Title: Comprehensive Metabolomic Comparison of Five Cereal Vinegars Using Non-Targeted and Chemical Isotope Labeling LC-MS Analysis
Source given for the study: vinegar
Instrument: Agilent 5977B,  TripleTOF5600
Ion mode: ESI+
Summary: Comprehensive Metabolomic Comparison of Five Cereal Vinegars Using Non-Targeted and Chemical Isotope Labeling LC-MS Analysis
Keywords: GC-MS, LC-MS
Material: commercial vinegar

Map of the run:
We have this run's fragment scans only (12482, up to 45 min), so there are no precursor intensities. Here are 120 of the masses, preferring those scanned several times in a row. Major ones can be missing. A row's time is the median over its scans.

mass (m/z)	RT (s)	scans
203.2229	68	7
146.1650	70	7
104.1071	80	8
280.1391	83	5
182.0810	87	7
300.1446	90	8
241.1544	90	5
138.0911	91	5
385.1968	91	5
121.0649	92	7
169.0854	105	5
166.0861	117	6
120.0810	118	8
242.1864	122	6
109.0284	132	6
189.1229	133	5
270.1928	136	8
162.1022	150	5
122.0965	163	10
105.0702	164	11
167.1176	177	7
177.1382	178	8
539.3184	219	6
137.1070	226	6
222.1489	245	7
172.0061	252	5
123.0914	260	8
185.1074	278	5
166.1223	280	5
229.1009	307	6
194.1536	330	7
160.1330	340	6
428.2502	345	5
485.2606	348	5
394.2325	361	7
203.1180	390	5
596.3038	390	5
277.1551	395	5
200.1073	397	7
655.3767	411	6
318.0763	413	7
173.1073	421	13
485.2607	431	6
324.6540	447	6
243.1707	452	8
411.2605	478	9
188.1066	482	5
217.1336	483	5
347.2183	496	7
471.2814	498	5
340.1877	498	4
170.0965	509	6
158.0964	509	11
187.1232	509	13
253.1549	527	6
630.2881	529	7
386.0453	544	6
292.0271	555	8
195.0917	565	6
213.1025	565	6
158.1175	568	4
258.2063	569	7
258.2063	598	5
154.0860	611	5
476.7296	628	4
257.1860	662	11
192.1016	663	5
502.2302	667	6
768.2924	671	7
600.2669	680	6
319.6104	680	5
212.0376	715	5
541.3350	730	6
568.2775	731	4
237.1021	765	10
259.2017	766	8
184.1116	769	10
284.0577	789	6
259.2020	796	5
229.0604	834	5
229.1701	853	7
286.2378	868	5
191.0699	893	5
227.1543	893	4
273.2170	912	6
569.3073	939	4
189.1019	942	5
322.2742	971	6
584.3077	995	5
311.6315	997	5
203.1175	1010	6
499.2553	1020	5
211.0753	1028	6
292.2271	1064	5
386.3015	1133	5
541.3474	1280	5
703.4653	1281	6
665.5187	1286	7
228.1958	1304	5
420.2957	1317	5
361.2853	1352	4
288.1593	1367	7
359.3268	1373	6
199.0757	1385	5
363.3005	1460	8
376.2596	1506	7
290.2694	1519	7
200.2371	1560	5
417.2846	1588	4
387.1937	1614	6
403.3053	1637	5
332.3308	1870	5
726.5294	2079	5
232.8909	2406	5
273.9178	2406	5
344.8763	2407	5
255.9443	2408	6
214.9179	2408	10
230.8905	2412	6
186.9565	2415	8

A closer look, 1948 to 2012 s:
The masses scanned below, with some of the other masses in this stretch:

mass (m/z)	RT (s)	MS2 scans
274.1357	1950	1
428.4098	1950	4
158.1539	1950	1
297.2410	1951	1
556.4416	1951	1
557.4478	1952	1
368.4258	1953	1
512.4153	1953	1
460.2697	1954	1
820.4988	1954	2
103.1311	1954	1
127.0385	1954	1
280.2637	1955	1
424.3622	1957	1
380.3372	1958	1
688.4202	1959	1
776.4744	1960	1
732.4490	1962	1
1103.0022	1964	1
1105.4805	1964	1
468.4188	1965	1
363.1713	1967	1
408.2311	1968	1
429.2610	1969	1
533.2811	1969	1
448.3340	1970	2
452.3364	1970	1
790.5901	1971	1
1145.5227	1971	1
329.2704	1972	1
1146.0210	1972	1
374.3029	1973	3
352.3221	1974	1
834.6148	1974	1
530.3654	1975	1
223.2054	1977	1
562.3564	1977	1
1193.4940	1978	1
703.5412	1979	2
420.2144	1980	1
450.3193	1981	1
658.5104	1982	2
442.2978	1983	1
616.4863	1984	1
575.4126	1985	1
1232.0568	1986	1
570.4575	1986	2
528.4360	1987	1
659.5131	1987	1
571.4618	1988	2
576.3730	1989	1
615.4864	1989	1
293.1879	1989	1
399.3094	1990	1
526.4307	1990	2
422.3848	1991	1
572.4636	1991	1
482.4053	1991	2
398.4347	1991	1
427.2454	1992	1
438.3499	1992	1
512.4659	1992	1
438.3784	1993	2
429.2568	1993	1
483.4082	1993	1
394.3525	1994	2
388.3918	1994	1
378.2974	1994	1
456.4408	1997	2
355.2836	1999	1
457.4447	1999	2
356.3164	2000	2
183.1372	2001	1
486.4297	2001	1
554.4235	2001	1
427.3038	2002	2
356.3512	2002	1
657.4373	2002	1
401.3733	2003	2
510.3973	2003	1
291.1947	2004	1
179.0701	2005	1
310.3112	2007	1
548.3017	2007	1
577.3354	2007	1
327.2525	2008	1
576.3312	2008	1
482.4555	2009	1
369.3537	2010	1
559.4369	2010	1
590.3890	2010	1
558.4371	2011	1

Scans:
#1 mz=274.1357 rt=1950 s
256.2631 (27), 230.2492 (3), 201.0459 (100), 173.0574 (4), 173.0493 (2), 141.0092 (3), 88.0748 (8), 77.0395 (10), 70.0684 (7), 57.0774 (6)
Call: Best ion formula, uncertain: C16H21NOP+.
Fragment ions:
- 201.0459 = C12H10OP+ loss of C4H11N

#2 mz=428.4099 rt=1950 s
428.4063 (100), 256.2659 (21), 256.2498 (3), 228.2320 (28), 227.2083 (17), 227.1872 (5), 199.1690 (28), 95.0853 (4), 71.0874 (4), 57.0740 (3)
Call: Tentative formulas, best first: C26H54NO3+ 0.74. If right, neutral C26H53NO3, [M+H]+. Assuming C26H54NO3+: peaks explained: 256.2659 C16H34NO+, 228.2320 C14H30NO+, 199.1690 C12H23O2+, 95.0853 C7H11+.

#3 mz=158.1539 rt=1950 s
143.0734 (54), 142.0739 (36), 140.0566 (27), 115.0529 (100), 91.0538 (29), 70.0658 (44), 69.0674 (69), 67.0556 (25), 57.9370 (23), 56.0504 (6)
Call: C9H20NO+; most likely C9H19NO as [M+H]+. No structure assigned. Some main peaks are unassigned, so the spectrum may be mixed.

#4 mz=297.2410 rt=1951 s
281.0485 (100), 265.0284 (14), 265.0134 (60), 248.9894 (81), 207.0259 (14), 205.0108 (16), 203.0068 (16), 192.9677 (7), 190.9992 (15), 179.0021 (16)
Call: Likely siloxane background ion.

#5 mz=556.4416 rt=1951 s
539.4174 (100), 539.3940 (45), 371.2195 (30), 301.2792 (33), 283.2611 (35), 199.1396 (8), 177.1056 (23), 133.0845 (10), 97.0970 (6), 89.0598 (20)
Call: Ion formula C28H62NO9+; adduct and structure open. Likely class: Organooxygen compounds. This scan alone may not settle the call.
Fragment ions:
- 539.4174 = C28H59O9+ loss of NH3
- 301.2792 = C21H35N+•
- 89.0598 = C4H9O2+

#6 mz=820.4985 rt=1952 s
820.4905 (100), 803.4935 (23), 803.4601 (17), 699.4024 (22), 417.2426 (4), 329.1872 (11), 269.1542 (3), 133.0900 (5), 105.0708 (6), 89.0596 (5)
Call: Low-mass fragments fit 105.0708 C8H9+, 89.0596 C4H9O2+. Commonly read as 89.0596 (polyethylene glycol unit), though other structures fit.

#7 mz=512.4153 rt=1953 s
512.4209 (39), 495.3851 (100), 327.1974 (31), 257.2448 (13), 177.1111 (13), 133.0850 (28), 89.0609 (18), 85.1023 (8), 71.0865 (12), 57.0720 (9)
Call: Best ion formula, uncertain: C26H58NO8+. This spectrum alone may not be enough to confirm it.

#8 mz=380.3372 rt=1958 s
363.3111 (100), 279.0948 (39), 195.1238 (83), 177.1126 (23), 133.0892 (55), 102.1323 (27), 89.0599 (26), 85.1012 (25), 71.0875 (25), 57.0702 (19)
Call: [M+NH4]+ of C20H42O5; probably 3,6,9,12-Tetraoxatetracosan-1-ol, CCCCCCCCCCCCOCCOCCOCCOCCO or a near isomer. Likely class: Organooxygen compounds.
Fragment ions:
- 363.3111 = C20H43O5+ loss of NH3
- 195.1238 = C8H19O5+
- 85.1012 = C6H13+
- 57.0702 = C4H9+

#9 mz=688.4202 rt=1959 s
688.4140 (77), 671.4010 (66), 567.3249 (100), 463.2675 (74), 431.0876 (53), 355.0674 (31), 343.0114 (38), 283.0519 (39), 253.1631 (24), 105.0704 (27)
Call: Low-mass fragments fit 105.0704 C8H9+.

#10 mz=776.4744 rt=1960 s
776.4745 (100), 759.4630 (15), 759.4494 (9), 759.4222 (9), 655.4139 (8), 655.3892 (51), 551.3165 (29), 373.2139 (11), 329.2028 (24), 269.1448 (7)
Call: Neutral losses: NH3 to 759.4494.

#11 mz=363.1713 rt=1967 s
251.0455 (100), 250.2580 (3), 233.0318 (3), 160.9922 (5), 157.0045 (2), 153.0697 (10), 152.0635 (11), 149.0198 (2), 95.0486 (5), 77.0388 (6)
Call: C20H27O4P, seen as [M+H]+. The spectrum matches 2-Ethylhexyl diphenyl phosphate, CCCCC(CC)COP(=O)(Oc1ccccc1)Oc1ccccc1 (MSI level 2). Class: Organic acids and derivatives / Organic phosphoric acids and derivatives.
Fragment ions:
- 157.0045 = C6H6O3P+
- 153.0697 = C12H9+
- 152.0635 = C12H8+•
- 95.0486 = C6H7O+
- 77.0388 = C6H5+ phenyl

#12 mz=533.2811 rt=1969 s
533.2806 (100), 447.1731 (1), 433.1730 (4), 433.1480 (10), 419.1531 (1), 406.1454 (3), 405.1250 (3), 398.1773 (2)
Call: Best ion formula, uncertain: C35H37N2O3+.

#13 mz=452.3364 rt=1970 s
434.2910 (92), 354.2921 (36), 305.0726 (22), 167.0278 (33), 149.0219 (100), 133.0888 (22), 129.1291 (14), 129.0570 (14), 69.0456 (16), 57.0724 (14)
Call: Ion formula C26H46NO5+; adduct and structure open. This scan alone may not settle the call.

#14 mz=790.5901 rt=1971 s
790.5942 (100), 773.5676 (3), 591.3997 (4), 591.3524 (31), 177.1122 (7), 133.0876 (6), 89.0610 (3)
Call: Neutral losses: NH3 to 773.5676. Low-mass fragments fit 89.0610 C4H9O2+.

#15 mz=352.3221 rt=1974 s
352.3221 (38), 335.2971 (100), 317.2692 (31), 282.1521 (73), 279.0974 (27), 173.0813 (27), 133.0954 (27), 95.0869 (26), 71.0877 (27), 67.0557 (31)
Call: Best ion formula, uncertain: C22H42NO2+.

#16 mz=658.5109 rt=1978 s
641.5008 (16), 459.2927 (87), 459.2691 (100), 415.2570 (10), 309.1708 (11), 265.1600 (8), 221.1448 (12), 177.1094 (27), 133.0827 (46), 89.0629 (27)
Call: C33H72NO11+; most likely C33H68O11 as [M+NH4]+. No structure assigned.

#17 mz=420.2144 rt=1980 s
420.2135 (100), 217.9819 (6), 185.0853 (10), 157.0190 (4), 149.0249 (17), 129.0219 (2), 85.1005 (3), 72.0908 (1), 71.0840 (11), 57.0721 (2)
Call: Tentatively Diethylamino hydroxybenzoyl hexyl benzoate, CCCCCCOC(=O)c1ccccc1C(=O)c1ccc(N(CC)CC)cc1O (C24H31NO4, [M+Na]+).
Fragment ions:
- 420.2135 = C24H31NNaO4+ precursor
- 185.0853 = C12H11NO+•
- 149.0249 = C8H5O3+
- 85.1005 = C6H13+
Chance of each structure for C24H31NO4 [M+Na]+:
- Diethylamino hydroxybenzoyl hexyl benzoate, CCCCCCOC(=O)c1ccccc1C(=O)c1ccc(N(CC)CC)cc1O, p=68%
- other, p=32%

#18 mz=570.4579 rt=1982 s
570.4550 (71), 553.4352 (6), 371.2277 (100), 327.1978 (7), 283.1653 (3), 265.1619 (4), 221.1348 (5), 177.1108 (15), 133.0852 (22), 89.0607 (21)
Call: C29H64NO9+; most likely C29H60O9 as [M+NH4]+. No structure assigned. Likely class: Organooxygen compounds.
Fragment ions:
- 570.4550 = C29H64NO9+ precursor
- 553.4352 = C29H61O9+ loss of NH3
- 371.2277 = C16H35O9+
- 133.0852 = C6H13O3+
- 89.0607 = C4H9O2+
Chance of each structure for C29H60O9 [M+NH4]+:
- CCCCCCCCCCCC(C)OCCOCCOCCOCCOCCOCCOCCOCCO, p=23%
- CCCCCCCCCCCCCOCCOCCOCCOCCOCCOCCOCCOCCO, p=6%
- CCCCCCC(CCCCCC)OCCOCCOCCOCCOCCOCCOCCOCCO (in silico), p=3%
- other, p=68%

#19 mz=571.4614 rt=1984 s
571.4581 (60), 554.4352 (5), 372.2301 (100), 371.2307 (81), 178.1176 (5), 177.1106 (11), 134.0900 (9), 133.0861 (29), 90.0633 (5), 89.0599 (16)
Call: C29H64NO9+; most likely C29H60O9 as [M+NH4]+. No structure assigned. The selected precursor is its M+1 isotope peak.

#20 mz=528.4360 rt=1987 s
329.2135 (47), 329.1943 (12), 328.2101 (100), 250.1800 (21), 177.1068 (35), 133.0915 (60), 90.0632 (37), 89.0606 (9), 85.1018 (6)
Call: Best ion formula, uncertain: C27H60NO8+. The selected precursor is its M+2 isotope peak.

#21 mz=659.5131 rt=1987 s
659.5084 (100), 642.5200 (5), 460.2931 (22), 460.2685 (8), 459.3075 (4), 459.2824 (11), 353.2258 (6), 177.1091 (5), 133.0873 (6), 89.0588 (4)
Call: Best ion formula, uncertain: C33H72NO11+. The selected precursor is its M+1 isotope peak.

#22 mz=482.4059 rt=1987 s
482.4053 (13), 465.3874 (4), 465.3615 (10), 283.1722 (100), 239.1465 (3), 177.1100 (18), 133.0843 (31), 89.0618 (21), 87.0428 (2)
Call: Ion formula C25H56NO7+; adduct and structure open. This scan alone may not settle the call. Some main peaks are unassigned, so the spectrum may be mixed.

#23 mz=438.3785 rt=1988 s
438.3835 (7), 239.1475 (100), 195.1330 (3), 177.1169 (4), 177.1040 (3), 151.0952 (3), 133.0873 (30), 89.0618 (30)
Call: Ion formula C23H52NO6+; adduct and structure open. This scan alone may not settle the call.

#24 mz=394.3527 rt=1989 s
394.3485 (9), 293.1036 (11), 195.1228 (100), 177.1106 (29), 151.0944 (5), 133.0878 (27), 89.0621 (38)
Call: Best ion formula, uncertain: C21H48NO5+. This spectrum alone may not be enough to confirm it.

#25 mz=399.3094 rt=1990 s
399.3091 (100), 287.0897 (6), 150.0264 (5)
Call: Best ion formula, uncertain: C21H44NaO5+. This ion alone may not settle the call.

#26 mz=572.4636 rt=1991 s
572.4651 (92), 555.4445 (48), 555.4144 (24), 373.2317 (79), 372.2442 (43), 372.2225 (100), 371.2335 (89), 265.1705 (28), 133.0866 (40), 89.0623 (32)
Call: Best ion formula, uncertain: C29H64NO9+. The selected precursor is its M+2 isotope peak.

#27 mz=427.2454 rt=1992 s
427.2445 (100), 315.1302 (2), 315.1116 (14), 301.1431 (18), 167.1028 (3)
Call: Ion formula C24H36NaO5+; adduct and structure open.

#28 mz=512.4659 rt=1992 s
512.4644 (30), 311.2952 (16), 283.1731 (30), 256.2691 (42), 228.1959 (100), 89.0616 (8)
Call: Best ion formula, uncertain: C31H62NO4+.
Fragment ions:
- 512.4644 = C31H62NO4+ precursor
- 311.2952 = C20H39O2+
- 228.1959 = C13H26NO2+

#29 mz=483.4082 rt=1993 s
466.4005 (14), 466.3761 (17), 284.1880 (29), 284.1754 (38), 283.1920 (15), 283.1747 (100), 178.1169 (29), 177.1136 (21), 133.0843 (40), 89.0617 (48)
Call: Best ion formula, uncertain: C25H56NO7+. The selected precursor is its M+1 isotope peak.

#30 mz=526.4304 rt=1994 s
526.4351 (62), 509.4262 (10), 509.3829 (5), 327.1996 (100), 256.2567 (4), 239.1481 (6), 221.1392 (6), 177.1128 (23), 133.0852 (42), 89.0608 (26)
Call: Best ion formula, uncertain: C27H60NO8+. This spectrum alone may not be enough to confirm it.

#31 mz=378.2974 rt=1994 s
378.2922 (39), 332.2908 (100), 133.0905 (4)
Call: Best ion formula, uncertain: C21H41NNaO3+. This ion alone may not settle the call.

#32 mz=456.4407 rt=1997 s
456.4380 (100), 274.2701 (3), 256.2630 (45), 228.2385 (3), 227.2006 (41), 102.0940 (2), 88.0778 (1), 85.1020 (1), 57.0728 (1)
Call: Tentative formulas, best first: C28H58NO3+ 0.87. If right, neutral C28H57NO3, [M+H]+. Assuming C28H58NO3+: assigned ions: 256.2630 C16H34NO+, 227.2006 C14H27O2+.

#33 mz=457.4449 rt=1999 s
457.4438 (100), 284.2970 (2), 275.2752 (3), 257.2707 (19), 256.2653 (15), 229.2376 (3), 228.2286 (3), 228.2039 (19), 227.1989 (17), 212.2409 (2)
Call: Best ion formula, uncertain: C28H58NO3+. The selected precursor is its M+1 isotope peak.

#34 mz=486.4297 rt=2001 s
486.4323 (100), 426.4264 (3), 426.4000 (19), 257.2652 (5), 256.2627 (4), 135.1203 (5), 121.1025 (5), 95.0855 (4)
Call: Low-mass fragments fit 121.1025 C9H13+, 95.0855 C7H11+.

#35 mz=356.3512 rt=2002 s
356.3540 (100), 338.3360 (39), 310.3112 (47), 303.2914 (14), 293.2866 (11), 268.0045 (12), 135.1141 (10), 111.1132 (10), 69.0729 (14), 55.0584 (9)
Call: Ion formula C22H46NO2+; adduct and structure open.

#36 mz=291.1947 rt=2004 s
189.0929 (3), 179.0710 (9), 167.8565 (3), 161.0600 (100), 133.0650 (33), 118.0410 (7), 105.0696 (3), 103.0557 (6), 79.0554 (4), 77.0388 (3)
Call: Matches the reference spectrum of Octinoxate. Formula C18H26O3, ion [M+H]+, structure c1(C=CC(=O)OCC(CC)CCCC)ccc(OC)cc1.
Fragment ions:
- 179.0710 = C10H11O3+
- 161.0600 = C10H9O2+
- 133.0650 = C9H9O+
- 105.0696 = C8H9+
- 103.0557 = C8H7+
- 79.0554 = C6H7+

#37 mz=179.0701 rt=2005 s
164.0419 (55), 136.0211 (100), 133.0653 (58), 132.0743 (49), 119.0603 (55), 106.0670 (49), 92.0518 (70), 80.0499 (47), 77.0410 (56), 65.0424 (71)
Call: Neutral losses: CH2O2 to 133.0653. Low-mass fragments fit 119.0603 C7H7N2+.

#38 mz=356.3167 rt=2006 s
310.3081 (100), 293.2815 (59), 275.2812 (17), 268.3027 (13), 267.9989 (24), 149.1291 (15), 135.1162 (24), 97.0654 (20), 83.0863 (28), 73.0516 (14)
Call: Ion formula C21H42NO3+; adduct and structure open. This scan alone may not settle the call.

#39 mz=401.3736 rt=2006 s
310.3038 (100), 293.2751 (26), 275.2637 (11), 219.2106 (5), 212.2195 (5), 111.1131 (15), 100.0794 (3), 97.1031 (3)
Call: Best ion formula, uncertain: C23H49N2O3+. This scan alone may not settle the call. Some main peaks are unassigned, so the spectrum may be mixed.

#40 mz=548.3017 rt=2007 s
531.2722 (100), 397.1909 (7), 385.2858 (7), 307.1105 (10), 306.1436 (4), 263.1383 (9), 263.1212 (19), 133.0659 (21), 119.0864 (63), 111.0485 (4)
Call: Low-mass fragments fit 119.0864 C9H11+.

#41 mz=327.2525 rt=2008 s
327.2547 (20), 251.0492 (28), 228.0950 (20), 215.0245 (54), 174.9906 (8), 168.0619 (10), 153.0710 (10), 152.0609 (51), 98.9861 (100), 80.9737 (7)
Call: Best ion formula, uncertain: C19H35O4+. This spectrum alone may not be enough to confirm it.

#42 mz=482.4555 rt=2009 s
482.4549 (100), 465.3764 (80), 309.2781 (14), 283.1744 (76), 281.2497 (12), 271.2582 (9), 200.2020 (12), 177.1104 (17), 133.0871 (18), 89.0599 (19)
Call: Low-mass fragments fit 133.0871 C6H13O3+, 89.0599 C4H9O2+. Commonly read as 133.0871 (polyethylene glycol unit), 89.0599 (polyethylene glycol unit), though other structures fit.

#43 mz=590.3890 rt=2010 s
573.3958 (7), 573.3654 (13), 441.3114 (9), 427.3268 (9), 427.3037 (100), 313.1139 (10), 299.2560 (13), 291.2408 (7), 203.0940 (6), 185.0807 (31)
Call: Best ion formula, uncertain: C30H56NO10+.
Fragment ions:
- 573.3654 = C30H53O10+ loss of NH3
- 427.3037 = C24H43O6+
- 313.1139 = C11H21O10+
- 185.0807 = C9H13O4+

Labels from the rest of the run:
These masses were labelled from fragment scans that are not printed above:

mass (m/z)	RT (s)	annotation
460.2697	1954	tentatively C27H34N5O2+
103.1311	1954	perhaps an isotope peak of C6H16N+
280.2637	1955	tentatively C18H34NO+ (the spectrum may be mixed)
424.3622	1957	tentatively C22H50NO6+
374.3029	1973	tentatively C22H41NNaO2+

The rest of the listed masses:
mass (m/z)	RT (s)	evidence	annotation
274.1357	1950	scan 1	tentatively C16H21NOP+
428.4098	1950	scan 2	not assigned
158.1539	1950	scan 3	probably C9H19NO [M+H]+ (the spectrum may be mixed)
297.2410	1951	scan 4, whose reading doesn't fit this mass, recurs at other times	not assigned (perhaps background, or a peak's tail)
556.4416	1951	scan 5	probably C28H62NO9+
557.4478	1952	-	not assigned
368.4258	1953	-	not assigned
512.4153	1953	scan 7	tentatively C26H58NO8+
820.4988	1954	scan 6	not assigned
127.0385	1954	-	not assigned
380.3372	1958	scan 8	likely 3,6,9,12-Tetraoxatetracosan-1-ol or an isomer, C20H42O5 [M+NH4]+, usually a lab contaminant
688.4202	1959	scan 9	not assigned
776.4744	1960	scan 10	not assigned
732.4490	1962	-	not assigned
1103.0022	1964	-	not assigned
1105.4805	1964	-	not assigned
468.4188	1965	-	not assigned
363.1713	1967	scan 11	putatively 2-Ethylhexyl diphenyl phosphate, C20H27O4P [M+H]+, usually a lab contaminant
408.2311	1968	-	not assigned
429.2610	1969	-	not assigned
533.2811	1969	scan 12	tentatively C35H37N2O3+
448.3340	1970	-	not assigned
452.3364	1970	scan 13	probably C26H46NO5+
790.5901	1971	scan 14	not assigned
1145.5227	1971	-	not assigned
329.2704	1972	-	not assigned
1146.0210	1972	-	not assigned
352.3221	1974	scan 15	tentatively C22H42NO2+
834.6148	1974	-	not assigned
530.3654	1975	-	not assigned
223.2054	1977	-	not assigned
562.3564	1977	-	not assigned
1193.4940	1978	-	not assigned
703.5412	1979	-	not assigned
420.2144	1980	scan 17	tentatively Diethylamino hydroxybenzoyl hexyl benzoate, C24H31NO4 [M+Na]+
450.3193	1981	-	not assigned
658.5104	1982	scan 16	probably C33H68O11 [M+NH4]+
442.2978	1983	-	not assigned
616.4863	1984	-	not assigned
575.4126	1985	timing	probably [M+Na]+ of the molecule that gives 570.4575 (C29H60O9), in a PEG-type series, so probably a contaminant
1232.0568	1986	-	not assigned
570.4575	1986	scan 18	probably C29H60O9 [M+NH4]+, in a PEG-type series, so probably a contaminant
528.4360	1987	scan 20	perhaps an isotope peak of C27H60NO8+
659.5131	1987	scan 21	perhaps an isotope peak of C33H72NO11+
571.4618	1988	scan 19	perhaps an isotope peak of C29H64NO9+
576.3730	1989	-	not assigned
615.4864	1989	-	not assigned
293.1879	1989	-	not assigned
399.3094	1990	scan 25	tentatively C21H44NaO5+
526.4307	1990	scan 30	tentatively C27H60NO8+, in a PEG-type series, so probably a contaminant
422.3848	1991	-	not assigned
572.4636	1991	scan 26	perhaps an isotope peak of C29H64NO9+
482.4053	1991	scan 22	probably C25H56NO7+ (the spectrum may be mixed), in a PEG-type series, so probably a contaminant
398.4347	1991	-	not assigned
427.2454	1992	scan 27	probably C24H36NaO5+
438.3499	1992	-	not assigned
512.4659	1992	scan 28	tentatively C31H62NO4+
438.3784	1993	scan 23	probably C23H52NO6+, in a PEG-type series, so probably a contaminant
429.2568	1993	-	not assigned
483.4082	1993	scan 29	perhaps an isotope peak of C25H56NO7+
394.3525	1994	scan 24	tentatively C21H48NO5+, in a PEG-type series, so probably a contaminant
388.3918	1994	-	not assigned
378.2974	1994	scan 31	tentatively C21H41NNaO3+
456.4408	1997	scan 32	not assigned
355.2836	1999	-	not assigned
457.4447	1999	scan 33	perhaps an isotope peak of C28H58NO3+
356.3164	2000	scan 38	probably C21H42NO3+
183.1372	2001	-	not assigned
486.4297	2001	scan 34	not assigned
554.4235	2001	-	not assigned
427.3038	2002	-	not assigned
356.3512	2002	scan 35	probably C22H46NO2+
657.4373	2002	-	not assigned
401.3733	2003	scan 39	tentatively C23H49N2O3+ (the spectrum may be mixed)
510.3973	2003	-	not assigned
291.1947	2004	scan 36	putatively Octinoxate, C18H26O3 [M+H]+, usually a lab contaminant
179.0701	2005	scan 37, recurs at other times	not assigned (perhaps background, or a peak's tail)
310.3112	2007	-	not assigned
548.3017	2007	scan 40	not assigned
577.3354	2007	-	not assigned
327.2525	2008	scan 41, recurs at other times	tentatively C19H35O4+ (perhaps background, or a peak's tail)
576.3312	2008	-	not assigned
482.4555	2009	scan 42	not assigned
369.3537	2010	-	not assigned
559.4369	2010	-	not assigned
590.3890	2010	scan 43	tentatively C30H56NO10+
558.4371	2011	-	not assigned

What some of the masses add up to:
- At 1986 s, 2 masses probably come from one molecule, C29H60O9, in a PEG-type series, so probably a contaminant: 570.4575 [M+NH4]+ and 575.4126 [M+Na]+.